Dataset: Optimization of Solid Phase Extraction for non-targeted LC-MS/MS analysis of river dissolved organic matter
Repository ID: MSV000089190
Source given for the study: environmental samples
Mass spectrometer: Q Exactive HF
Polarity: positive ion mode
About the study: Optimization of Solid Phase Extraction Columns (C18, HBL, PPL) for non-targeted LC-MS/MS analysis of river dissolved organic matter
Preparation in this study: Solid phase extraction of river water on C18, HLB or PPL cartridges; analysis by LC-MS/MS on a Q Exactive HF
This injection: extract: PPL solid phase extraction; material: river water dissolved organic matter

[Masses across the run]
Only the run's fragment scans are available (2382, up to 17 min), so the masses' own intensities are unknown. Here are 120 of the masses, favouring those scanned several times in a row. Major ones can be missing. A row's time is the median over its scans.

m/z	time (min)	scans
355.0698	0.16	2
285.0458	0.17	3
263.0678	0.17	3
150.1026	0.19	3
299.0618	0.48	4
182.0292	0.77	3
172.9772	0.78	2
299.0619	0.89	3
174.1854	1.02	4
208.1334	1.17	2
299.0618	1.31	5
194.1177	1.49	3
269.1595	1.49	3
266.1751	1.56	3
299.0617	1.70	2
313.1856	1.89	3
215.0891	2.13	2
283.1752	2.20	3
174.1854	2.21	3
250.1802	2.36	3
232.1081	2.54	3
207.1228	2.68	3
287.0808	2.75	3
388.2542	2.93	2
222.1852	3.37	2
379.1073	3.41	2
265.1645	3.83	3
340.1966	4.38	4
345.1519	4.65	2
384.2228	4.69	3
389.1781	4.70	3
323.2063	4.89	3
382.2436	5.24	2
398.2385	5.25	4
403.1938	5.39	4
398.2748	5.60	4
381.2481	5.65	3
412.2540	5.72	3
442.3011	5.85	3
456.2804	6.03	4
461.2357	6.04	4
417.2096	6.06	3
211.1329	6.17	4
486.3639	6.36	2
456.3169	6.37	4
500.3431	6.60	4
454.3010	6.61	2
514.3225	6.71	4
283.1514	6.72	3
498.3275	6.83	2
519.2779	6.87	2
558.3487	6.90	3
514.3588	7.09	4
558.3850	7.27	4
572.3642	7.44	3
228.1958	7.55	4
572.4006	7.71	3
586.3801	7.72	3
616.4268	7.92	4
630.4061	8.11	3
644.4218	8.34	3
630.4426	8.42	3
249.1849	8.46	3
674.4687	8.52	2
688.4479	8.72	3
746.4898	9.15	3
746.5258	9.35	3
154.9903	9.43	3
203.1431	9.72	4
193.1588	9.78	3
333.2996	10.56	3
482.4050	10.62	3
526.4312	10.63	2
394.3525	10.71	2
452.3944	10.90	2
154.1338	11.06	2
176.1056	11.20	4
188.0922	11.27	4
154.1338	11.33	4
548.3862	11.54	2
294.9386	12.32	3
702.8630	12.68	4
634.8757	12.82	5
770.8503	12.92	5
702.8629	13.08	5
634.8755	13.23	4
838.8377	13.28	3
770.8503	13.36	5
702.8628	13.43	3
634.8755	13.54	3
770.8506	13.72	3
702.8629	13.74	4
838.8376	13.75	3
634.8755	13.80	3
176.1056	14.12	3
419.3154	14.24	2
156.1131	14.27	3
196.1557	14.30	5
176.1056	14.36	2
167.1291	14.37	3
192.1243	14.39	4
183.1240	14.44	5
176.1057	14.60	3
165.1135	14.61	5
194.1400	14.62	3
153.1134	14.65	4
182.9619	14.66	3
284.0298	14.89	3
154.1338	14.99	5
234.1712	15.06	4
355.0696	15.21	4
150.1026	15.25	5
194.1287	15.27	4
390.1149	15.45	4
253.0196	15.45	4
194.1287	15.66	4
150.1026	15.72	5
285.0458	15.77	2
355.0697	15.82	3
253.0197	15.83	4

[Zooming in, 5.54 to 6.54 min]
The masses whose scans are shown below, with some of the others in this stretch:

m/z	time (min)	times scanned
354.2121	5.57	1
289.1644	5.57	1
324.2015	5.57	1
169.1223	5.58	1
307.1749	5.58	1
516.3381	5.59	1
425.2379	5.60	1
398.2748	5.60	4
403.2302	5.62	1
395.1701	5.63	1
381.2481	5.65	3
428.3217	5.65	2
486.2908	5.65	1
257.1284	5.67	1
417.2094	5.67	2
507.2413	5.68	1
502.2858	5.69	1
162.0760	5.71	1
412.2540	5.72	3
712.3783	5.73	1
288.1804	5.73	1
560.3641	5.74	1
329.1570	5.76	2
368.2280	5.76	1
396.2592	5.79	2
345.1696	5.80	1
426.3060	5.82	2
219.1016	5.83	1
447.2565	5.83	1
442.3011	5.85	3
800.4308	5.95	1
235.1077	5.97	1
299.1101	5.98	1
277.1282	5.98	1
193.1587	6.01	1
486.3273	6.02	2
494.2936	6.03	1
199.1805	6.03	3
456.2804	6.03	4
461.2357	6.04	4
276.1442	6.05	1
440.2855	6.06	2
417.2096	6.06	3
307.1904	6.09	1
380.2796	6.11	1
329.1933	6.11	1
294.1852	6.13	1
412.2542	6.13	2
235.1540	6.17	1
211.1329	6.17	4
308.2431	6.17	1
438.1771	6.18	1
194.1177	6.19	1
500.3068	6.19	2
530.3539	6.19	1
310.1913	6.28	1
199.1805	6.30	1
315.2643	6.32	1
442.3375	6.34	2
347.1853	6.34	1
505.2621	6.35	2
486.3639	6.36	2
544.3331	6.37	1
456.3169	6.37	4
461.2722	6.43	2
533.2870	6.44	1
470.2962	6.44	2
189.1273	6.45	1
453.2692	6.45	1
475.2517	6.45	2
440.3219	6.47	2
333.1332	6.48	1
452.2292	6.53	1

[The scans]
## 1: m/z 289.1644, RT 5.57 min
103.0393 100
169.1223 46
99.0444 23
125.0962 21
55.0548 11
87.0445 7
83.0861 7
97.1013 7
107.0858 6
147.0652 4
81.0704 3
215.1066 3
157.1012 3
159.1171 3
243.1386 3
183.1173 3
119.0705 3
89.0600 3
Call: The ion is C14H25O6+.
Fragment ions: 169.1223: C10H17O2+; 147.0652: C6H11O4+; 125.0962: C8H13O+; 107.0858: C8H11+; 103.0393: C4H7O3+; 99.0444: C5H7O2+; 97.1013: C7H13+; 87.0445: C4H7O2+; 83.0861: C6H11+; 55.0548: C4H7+

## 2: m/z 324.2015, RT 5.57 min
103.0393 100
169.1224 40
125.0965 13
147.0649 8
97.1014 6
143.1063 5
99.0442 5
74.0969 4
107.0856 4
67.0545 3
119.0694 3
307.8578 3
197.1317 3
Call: Ion C14H30NO7+, likely [M+NH4]+ of C14H26O7; structure open.
Fragment ions: 169.1224: C10H17O2+; 147.0649: C6H11O4+; 143.1063: C8H15O2+; 125.0965: C8H13O+; 107.0856: C8H11+; 103.0393: C4H7O3+; 99.0442: C5H7O2+; 97.1014: C7H13+

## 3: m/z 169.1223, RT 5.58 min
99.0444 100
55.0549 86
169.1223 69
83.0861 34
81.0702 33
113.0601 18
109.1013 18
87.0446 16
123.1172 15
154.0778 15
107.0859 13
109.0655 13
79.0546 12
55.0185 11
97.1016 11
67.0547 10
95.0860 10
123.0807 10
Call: The ion is C10H17O2+.
Fragment ions: 169.1223: C10H17O2+ (precursor); 123.1172: C9H15+ loss of CH2O2; 123.0807: C8H11O+ loss of C2H6O; 113.0601: C6H9O2+ loss of C4H8; 109.1013: C8H13+ loss of C2H4O2; 109.0655: C7H9O+ loss of C3H8O; 107.0859: C8H11+ loss of C2H6O2; 99.0444: C5H7O2+ loss of C5H10; 97.1016: C7H13+ loss of C3H4O2; 95.0860: C7H11+ loss of C3H6O2; 87.0446: C4H7O2+ loss of C6H10; 83.0861: C6H11+ loss of C4H6O2; 81.0702: C6H9+ loss of C4H8O2; 79.0546: C6H7+ loss of C4H10O2; 67.0547: C5H7+; 55.0549: C4H7+; 55.0185: C3H3O+

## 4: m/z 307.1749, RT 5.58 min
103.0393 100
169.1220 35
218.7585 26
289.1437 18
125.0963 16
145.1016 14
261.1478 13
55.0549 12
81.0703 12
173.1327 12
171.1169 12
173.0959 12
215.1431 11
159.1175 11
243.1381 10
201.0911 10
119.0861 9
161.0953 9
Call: Elutes with scan 2, and the two masses fit one molecule, C14H26O7, as [M+NH4]+ there and [M+H]+ here. The ion is then C14H27O7+.
Fragment ions: 173.1327: C13H17+; 173.0959: C12H13O+; 171.1169: C13H15+; 169.1220: C10H17O2+; 159.1175: C12H15+; 145.1016: C11H13+; 125.0963: C8H13O+; 119.0861: C9H11+; 103.0393: C4H7O3+; 81.0703: C6H9+; 55.0549: C4H7+

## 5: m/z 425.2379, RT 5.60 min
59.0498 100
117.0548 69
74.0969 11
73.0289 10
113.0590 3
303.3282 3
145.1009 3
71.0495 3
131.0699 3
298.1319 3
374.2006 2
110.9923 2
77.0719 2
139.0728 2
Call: The ion is C19H37O10+. Another ion of the same compound would help confirm this.
Fragment ions: 117.0548: C5H9O3+; 73.0289: C3H5O2+; 59.0498: C3H7O+

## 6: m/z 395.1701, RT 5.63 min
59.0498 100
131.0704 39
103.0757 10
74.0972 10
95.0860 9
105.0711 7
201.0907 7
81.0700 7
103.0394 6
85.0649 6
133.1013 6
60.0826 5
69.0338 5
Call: Ion C20H27O8+, likely [M+H]+ of C20H26O8; structure open.
Fragment ions: 201.0907: C13H13O2+; 133.1013: C10H13+; 131.0704: C6H11O3+; 103.0757: C5H11O2+; 103.0394: C4H7O3+; 95.0860: C7H11+; 85.0649: C5H9O+; 81.0700: C6H9+; 69.0338: C4H5O+; 59.0498: C3H7O+

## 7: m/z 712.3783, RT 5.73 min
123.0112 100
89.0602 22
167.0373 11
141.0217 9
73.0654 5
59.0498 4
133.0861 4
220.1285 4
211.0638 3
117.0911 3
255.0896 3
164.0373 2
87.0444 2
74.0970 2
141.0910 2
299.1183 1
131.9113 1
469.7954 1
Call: Formula C40H47F2N7O3 ([M+H]+), rings plus double bonds: 20. No structure assigned.
Fragment ions: 73.0654: C4H9O+; 59.0498: C3H7O+

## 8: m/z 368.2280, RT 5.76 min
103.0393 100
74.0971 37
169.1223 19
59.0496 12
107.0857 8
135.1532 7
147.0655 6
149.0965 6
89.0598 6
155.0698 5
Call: The ion is C16H34NO8+.
Fragment ions: 169.1223: C10H17O2+; 155.0698: C8H11O3+; 149.0965: C10H13O+; 147.0655: C6H11O4+; 107.0857: C8H11+; 103.0393: C4H7O3+; 89.0598: C4H9O2+; 59.0496: C3H7O+

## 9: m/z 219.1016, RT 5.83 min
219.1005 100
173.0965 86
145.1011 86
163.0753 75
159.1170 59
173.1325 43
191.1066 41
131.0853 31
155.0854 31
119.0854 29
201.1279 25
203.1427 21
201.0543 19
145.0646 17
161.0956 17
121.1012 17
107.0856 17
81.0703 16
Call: The ion is C13H15O3+.
Structure candidates for C13H16O4 [M+H-H2O]+, most likely first: Ibuprofen carboxy acid, CC(Cc1ccc(C(C)C(=O)O)cc1)C(=O)O (0.14); something else (0.86)
Fragment ions: 219.1005: C13H15O3+ (precursor); 191.1066: C12H15O2+ loss of CO; 173.0965: C12H13O+ loss of CH2O2; 163.0753: C10H11O2+ loss of C3H4O; 161.0956: C11H13O+ loss of C2H2O2; 155.0854: C12H11+ loss of CH2O2 + H2O; 145.1011: C11H13+ loss of C2H2O3; 145.0646: C10H9O+ loss of C3H6O2; 131.0853: C10H11+ loss of C3H4O3; 121.1012: C9H13+ loss of C4H2O3; 119.0854: C9H11+; 107.0856: C8H11+; 81.0703: C6H9+

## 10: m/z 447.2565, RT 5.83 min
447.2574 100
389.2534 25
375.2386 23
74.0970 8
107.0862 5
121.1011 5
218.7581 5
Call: Ion C20H40NaO9+, likely [M+Na]+ of C20H40O9; structure open.
Fragment ions: 447.2574: C20H40NaO9+ (precursor); 389.2534: C20H37O7+; 375.2386: C19H35O7+; 121.1011: C9H13+; 107.0862: C8H11+

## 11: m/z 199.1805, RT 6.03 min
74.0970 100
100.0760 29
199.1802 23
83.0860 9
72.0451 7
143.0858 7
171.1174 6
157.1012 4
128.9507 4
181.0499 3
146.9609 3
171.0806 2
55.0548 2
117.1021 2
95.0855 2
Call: Ion C11H23N2O+, likely [M+H]+ of C11H22N2O; structure open.
Structure candidates for C11H22N2O [M+H]+, most likely first: 3-cyclohexyl-1,1-diethylurea, CCN(CC)C(=O)NC1CCCCC1 (0.20); something else (0.80)
Fragment ions: 199.1802: C11H23N2O+ (precursor); 100.0760: C5H10NO+ loss of C6H13N; 83.0860: C6H11+; 74.0970: C4H12N+; 72.0451: C3H6NO+

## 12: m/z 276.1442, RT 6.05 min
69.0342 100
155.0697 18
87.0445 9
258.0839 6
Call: Ion C12H22NO6+, likely [M+NH4]+ of C12H18O6; structure open.
Structure candidates for C12H18O6 [M+NH4]+, most likely first: 3,8,12-trimethyl-1,5,9-trioxacyclododecane-2,6,10-trione, CC1CC(=O)OCC(C)C(=O)OC(C)CC(=O)O1 (0.10); C=C(C)C(=O)OCC(O)C(O)COC(=O)C(=C)C (0.08); 4,8,12-trimethyl-1,5,9-trioxacyclododecane-2,6,10-trione, CC1CC(=O)OC(C)CC(=O)OC(C)CC(=O)O1 (0.08); CC=CC(=O)OCC(O)C(O)COC(=O)C=CC (0.07); 3-[3-[(Z)-but-2-enoyl]oxybutanoyloxy]butanoic acid, CC=CC(=O)OC(C)CC(=O)OC(C)CC(=O)O (0.05); something else (0.62)
Fragment ions: 155.0697: C8H11O3+; 87.0445: C4H7O2+; 69.0342: C4H5O+

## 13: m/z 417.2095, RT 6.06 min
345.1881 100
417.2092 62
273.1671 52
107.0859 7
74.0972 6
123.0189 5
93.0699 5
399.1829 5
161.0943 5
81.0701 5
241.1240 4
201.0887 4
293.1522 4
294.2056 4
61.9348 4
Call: Ion C18H34NaO9+, likely [M+Na]+ of C18H34O9; structure open.
Structure candidates for C18H34O9 [M+Na]+, most likely first: O=C(O)CCOCCCOCCCOCCCOCCCOCCC(=O)O (in silico) (0.15); C=CCOCCOCCOCCOCCOCCOCCOCCC(=O)O (0.08); something else (0.77)
Fragment ions: 417.2092: C18H34NaO9+ (precursor); 345.1881: C15H30NaO7+ loss of C3H4O2; 273.1671: C12H26NaO5+; 161.0943: C9H14NaO+; 107.0859: C8H11+; 93.0699: C7H9+; 81.0701: C6H9+

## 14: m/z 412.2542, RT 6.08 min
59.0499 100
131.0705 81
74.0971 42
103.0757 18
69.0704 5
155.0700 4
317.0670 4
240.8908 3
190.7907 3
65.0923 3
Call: Comes out with scan 13, and the two masses fit one molecule, C18H34O9, as [M+Na]+ there and [M+NH4]+ here. That would make the ion C18H38NO9+.
Fragment ions: 131.0705: C6H11O3+; 103.0757: C5H11O2+; 69.0704: C5H9+; 59.0499: C3H7O+

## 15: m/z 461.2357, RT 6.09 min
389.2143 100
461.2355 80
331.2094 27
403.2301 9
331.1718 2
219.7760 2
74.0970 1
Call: Ion C20H38NaO10+, likely [M+Na]+ of C20H38O10; structure open.
Structure candidates for C20H38O10 [M+Na]+, most likely first: CC(COC(C)COC(C)COC(C)COC(C)COC(C)C(=O)O)OCC(=O)O (in silico) (0.12); C=CCOCCOCCOCCOCCOCCOCCOCCOCCC(=O)O (0.07); something else (0.81)
Fragment ions: 461.2355: C20H38NaO10+ (precursor); 403.2301: C18H36NaO8+ loss of C2H2O2; 389.2143: C17H34NaO8+ loss of C3H4O2; 331.2094: C15H32NaO6+

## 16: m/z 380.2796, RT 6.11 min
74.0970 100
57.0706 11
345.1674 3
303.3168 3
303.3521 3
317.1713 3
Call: The ion is C22H38NO4+.
Fragment ions: 74.0970: C4H12N+; 57.0706: C4H9+

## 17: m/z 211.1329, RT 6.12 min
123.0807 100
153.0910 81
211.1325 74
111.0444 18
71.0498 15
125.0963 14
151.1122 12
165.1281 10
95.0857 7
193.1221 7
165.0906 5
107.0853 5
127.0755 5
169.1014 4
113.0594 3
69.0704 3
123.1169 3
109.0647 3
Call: The ion is C12H19O3+.
Fragment ions: 211.1325: C12H19O3+ (precursor); 193.1221: C12H17O2+ loss of H2O; 165.1281: C11H17O+ loss of CH2O2; 165.0906: C10H13O2+ loss of C2H6O; 153.0910: C9H13O2+ loss of C3H6O; 151.1122: C10H15O+ loss of C2H4O2; 127.0755: C7H11O2+ loss of C5H8O; 125.0963: C8H13O+ loss of C4H6O2; 123.0807: C8H11O+ loss of C4H8O2; 111.0444: C6H7O2+; 107.0853: C8H11+; 95.0857: C7H11+; 71.0498: C4H7O+

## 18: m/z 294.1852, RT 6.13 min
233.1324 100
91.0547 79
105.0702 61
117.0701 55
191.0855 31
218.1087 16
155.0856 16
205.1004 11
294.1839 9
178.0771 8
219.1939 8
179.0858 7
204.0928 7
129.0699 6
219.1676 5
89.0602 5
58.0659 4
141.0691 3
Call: The ion is C20H24NO+.
Fragment ions: 294.1839: C20H24NO+ (precursor); 233.1324: C18H17+ loss of C2H7NO; 218.1087: C17H14+•; 191.0855: C15H11+; 179.0858: C14H11+; 155.0856: C12H11+; 129.0699: C10H9+; 117.0701: C9H9+; 105.0702: C8H9+; 91.0547: C7H7+

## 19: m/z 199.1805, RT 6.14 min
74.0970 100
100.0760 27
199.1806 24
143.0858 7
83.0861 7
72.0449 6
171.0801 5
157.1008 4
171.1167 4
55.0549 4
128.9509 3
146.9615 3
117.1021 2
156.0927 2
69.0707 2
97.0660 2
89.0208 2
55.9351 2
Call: Ion C11H23N2O+, likely [M+H]+ of C11H22N2O; structure open.
Structure candidates for C11H22N2O [M+H]+, most likely first: 3-cyclohexyl-1,1-diethylurea, CCN(CC)C(=O)NC1CCCCC1 (0.20); something else (0.80)
Fragment ions: 199.1806: C11H23N2O+ (precursor); 100.0760: C5H10NO+ loss of C6H13N; 83.0861: C6H11+; 74.0970: C4H12N+; 72.0449: C3H6NO+

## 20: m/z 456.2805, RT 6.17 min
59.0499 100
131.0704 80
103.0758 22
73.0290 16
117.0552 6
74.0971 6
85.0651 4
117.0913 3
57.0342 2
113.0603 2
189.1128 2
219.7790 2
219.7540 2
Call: Comes out with scan 15, and the two masses fit one molecule, C20H38O10, as [M+Na]+ there and [M+NH4]+ here. That would make the ion C20H42NO10+.
Fragment ions: 131.0704: C6H11O3+; 117.0552: C5H9O3+; 103.0758: C5H11O2+; 73.0290: C3H5O2+; 59.0499: C3H7O+

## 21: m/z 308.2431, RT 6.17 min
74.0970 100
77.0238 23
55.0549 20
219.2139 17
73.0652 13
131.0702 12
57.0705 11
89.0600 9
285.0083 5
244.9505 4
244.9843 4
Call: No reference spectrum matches. No confident formula. Low-mass fragments fit 89.0600 C4H9O2+, 77.0238 C2H5O3+, 73.0652 C4H9O+.

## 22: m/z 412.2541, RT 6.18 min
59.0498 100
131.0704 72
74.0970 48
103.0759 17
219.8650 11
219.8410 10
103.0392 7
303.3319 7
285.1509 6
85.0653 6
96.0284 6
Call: Elutes with scan 13, and the two masses fit one molecule, C18H34O9, as [M+Na]+ there and [M+NH4]+ here. The ion is then C18H38NO9+.
Fragment ions: 131.0704: C6H11O3+; 103.0759: C5H11O2+; 103.0392: C4H7O3+; 85.0653: C5H9O+; 59.0498: C3H7O+

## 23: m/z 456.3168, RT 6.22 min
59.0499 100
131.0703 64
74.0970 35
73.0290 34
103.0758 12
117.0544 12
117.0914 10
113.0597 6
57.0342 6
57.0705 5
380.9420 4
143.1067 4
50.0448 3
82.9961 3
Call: The ion is C21H46NO9+.
Fragment ions: 131.0703: C6H11O3+; 117.0914: C6H13O2+; 117.0544: C5H9O3+; 113.0597: C6H9O2+; 103.0758: C5H11O2+; 73.0290: C3H5O2+; 59.0499: C3H7O+; 57.0705: C4H9+; 57.0342: C3H5O+

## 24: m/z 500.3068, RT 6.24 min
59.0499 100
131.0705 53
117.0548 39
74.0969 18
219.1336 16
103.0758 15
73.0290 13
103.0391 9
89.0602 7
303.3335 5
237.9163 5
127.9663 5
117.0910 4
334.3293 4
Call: Ion C22H46NO11+, likely [M+NH4]+ of C22H42O11; structure open.
Fragment ions: 131.0705: C6H11O3+; 117.0910: C6H13O2+; 117.0548: C5H9O3+; 103.0758: C5H11O2+; 103.0391: C4H7O3+; 89.0602: C4H9O2+; 73.0290: C3H5O2+; 59.0499: C3H7O+

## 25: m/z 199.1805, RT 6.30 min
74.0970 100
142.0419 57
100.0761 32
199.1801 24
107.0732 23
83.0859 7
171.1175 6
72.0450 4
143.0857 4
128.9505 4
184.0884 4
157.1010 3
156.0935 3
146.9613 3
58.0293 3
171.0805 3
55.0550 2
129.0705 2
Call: Ion C11H23N2O+, likely [M+H]+ of C11H22N2O; structure open.
Structure candidates for C11H22N2O [M+H]+, most likely first: 3-cyclohexyl-1,1-diethylurea, CCN(CC)C(=O)NC1CCCCC1 (0.20); something else (0.80)
Fragment ions: 199.1801: C11H23N2O+ (precursor); 107.0732: C7H9N+•; 100.0761: C5H10NO+ loss of C6H13N; 83.0859: C6H11+; 74.0970: C4H12N+; 72.0450: C3H6NO+

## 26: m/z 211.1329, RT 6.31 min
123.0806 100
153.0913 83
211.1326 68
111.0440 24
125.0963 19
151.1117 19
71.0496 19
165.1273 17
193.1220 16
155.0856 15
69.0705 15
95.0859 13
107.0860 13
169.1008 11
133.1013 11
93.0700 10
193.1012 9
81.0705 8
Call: The ion is C12H19O3+.
Fragment ions: 211.1326: C12H19O3+ (precursor); 193.1220: C12H17O2+ loss of H2O; 165.1273: C11H17O+ loss of CH2O2; 153.0913: C9H13O2+ loss of C3H6O; 151.1117: C10H15O+ loss of C2H4O2; 133.1013: C10H13+ loss of C2H6O3; 125.0963: C8H13O+ loss of C4H6O2; 123.0806: C8H11O+ loss of C4H8O2; 111.0440: C6H7O2+; 107.0860: C8H11+; 95.0859: C7H11+; 93.0700: C7H9+; 81.0705: C6H9+; 71.0496: C4H7O+; 69.0705: C5H9+

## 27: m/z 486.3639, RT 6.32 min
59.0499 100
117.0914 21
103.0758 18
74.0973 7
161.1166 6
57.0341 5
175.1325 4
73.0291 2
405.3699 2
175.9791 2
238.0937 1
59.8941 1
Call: Ion C23H52NO9+, likely [M+NH4]+ of C23H48O9; structure open. Likely class: Organooxygen compounds.
Structure candidates for C23H48O9 [M+NH4]+, most likely first: CC(O)COC(C)COC(C)COC(C)COC(C)COC(C)COC(C)COCCO (in silico) (0.09); CC(CO)OCC(C)OCC(C)OCC(C)OCC(C)OCC(C)OCC(C)OCCO (in silico) (0.03); something else (0.88)
Fragment ions: 161.1166: C8H17O3+; 117.0914: C6H13O2+; 103.0758: C5H11O2+; 59.0499: C3H7O+; 57.0341: C3H5O+

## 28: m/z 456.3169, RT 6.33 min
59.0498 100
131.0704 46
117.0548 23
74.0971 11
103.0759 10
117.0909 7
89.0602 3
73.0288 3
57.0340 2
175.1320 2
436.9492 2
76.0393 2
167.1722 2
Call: Ion C21H46NO9+, likely [M+NH4]+ of C21H42O9; structure open.
Structure candidates for C21H42O9 [M+NH4]+, most likely first: CC(O)COC(C)COC(C)COC(C)COC(C)COC(C)COC(C)C(=O)O (in silico) (0.06); CC(O)COC(C)COC(C)COC(C)COC(C)COC(C)COCCC(=O)O (0.04); something else (0.90)
Fragment ions: 131.0704: C6H11O3+; 117.0909: C6H13O2+; 117.0548: C5H9O3+; 103.0759: C5H11O2+; 59.0498: C3H7O+

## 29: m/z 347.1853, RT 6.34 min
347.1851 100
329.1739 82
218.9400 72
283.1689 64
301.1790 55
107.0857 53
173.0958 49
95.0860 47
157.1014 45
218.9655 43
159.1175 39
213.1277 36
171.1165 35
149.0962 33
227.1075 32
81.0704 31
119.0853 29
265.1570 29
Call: Ion C20H27O5+, likely [M+H]+ of C20H26O5; structure open.
Fragment ions: 347.1851: C20H27O5+ (precursor); 283.1689: C19H23O2+ loss of CH2O2 + H2O; 227.1075: C15H15O2+; 213.1277: C15H17O+; 173.0958: C12H13O+; 171.1165: C13H15+; 159.1175: C12H15+; 157.1014: C12H13+; 149.0962: C10H13O+; 119.0853: C9H11+; 107.0857: C8H11+; 95.0860: C7H11+; 81.0704: C6H9+

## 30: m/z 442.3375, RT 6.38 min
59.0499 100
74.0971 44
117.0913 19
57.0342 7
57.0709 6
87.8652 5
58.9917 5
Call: The ion is C21H48NO8+.
Fragment ions: 117.0913: C6H13O2+; 59.0499: C3H7O+; 57.0709: C4H9+; 57.0342: C3H5O+

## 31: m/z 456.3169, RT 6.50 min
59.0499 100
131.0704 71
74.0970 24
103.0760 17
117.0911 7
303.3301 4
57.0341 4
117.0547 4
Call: The ion is C21H46NO9+.
Fragment ions: 131.0704: C6H11O3+; 117.0911: C6H13O2+; 103.0760: C5H11O2+; 59.0499: C3H7O+

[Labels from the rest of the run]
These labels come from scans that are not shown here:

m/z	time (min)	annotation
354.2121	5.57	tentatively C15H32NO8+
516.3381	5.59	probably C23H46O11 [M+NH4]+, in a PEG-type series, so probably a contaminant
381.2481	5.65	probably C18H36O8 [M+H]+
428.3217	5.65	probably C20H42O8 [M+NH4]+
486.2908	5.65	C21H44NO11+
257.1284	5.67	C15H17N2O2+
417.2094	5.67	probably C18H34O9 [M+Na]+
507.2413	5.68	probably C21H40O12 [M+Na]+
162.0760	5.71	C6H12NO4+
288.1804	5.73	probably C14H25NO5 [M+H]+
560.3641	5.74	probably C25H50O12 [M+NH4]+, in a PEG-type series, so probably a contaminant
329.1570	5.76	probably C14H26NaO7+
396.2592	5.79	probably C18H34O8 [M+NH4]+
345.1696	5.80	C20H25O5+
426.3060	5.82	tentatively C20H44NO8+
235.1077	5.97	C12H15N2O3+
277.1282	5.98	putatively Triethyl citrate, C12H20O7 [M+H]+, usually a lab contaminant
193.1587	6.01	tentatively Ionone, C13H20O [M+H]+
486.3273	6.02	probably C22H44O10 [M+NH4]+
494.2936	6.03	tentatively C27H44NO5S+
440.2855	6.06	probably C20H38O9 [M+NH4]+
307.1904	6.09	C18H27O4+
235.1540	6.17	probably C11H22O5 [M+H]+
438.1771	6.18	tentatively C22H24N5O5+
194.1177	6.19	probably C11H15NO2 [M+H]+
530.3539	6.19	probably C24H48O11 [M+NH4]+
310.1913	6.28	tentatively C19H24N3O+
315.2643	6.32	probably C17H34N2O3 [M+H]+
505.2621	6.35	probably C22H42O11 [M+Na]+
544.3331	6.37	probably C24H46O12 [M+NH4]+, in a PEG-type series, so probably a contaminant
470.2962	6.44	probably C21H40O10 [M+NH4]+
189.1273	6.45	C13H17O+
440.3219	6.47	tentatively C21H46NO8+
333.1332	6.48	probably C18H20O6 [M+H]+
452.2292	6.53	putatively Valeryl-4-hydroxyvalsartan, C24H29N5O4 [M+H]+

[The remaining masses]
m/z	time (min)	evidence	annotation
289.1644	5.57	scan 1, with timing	probably [M+H-H2O]+ of the molecule that gives 324.2015 (C14H26O7), in a PEG-type series, so probably a contaminant
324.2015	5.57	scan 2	probably C14H26O7 [M+NH4]+, in a PEG-type series, so probably a contaminant
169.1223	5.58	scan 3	C10H17O2+
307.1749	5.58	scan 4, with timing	probably [M+H]+ of the molecule that gives 324.2015 (C14H26O7), in a PEG-type series, so probably a contaminant
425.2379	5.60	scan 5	probably C19H37O10+
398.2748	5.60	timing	probably [M+NH4]+ of the molecule that gives 381.2481 (C18H36O8)
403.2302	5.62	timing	probably [M+Na]+ of the molecule that gives 381.2481 (C18H36O8)
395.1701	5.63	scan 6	probably C20H26O8 [M+H]+
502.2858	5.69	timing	probably [M+NH4]+ of the molecule that gives 507.2413 (C21H40O12)
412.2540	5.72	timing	probably [M+NH4]+ of the molecule that gives 417.2094 (C18H34O9)
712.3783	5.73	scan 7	probably C40H47F2N7O3 [M+H]+
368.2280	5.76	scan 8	C16H34NO8+, in a PEG-type series, so probably a contaminant
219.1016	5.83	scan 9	C13H15O3+
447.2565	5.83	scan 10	probably C20H40O9 [M+Na]+
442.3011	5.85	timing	probably [M+NH4]+ of the molecule that gives 447.2565 (C20H40O9)
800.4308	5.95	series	probably an ethoxylated polymer, in a series 44.026 Da apart in neutral mass
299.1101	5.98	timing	probably [M+Na]+ of the molecule that gives 277.1282 (putatively Triethyl citrate), usually a lab contaminant
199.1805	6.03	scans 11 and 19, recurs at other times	probably C11H22N2O [M+H]+ (perhaps background, or a peak's tail)
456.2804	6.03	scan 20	probably C20H38O10 [M+NH4]+, in a PEG-type series, so probably a contaminant
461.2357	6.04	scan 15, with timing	probably [M+Na]+ of the molecule that gives 456.2804 (C20H38O10), in a PEG-type series, so probably a contaminant
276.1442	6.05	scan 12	probably C12H18O6 [M+NH4]+
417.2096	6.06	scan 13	probably C18H34O9 [M+Na]+
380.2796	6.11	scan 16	C22H38NO4+
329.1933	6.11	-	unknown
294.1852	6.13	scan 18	C20H24NO+
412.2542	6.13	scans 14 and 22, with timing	probably [M+NH4]+ of the molecule that gives 417.2096 (C18H34O9)
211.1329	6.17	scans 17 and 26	C12H19O3+
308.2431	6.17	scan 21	unknown
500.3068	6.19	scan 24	probably C22H42O11 [M+NH4]+, in a PEG-type series, so probably a contaminant
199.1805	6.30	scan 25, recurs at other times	probably C11H22N2O [M+H]+ (perhaps background, or a peak's tail)
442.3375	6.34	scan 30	C21H48NO8+
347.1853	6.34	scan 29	probably C20H26O5 [M+H]+
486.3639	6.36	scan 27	probably C23H48O9 [M+NH4]+
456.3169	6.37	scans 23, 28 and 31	probably C21H42O9 [M+NH4]+
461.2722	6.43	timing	probably [M+Na]+ of the molecule that gives 456.3169 (C21H42O9)
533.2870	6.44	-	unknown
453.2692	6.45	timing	probably [M+H]+ of the molecule that gives 470.2962 (C21H40O10)
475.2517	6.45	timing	probably [M+Na]+ of the molecule that gives 470.2962 (C21H40O10)

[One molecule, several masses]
- At 5.57 min, 3 masses probably come from one molecule, C14H26O7, in a PEG-type series, so probably a contaminant: 324.2015 [M+NH4]+, 307.1749 [M+H]+ and 289.1644 [M+H-H2O]+.
- At 5.65 min, 3 masses probably come from one molecule, C18H36O8: 381.2481 [M+H]+, 403.2302 [M+Na]+ and 398.2748 [M+NH4]+.
- At 5.67 min, 2 masses probably come from one molecule, C18H34O9: 417.2094 [M+Na]+ and 412.2540 [M+NH4]+.
- At 5.68 min, 2 masses probably come from one molecule, C21H40O12: 507.2413 [M+Na]+ and 502.2858 [M+NH4]+.
- At 5.83 min, 2 masses probably come from one molecule, C20H40O9: 447.2565 [M+Na]+ and 442.3011 [M+NH4]+.
- At 5.98 min, 2 masses probably come from one molecule, putatively Triethyl citrate (C12H20O7), usually a lab contaminant: 277.1282 [M+H]+ and 299.1101 [M+Na]+.
- At 6.03 min, 2 masses probably come from one molecule, C20H38O10, in a PEG-type series, so probably a contaminant: 456.2804 [M+NH4]+ and 461.2357 [M+Na]+.
- At 6.06 min, 2 masses probably come from one molecule, C18H34O9: 417.2096 [M+Na]+ and 412.2542 [M+NH4]+.
- At 6.37 min, 2 masses probably come from one molecule, C21H42O9: 456.3169 [M+NH4]+ and 461.2722 [M+Na]+.
- At 6.44 min, 3 masses probably come from one molecule, C21H40O10: 470.2962 [M+NH4]+, 453.2692 [M+H]+ and 475.2517 [M+Na]+.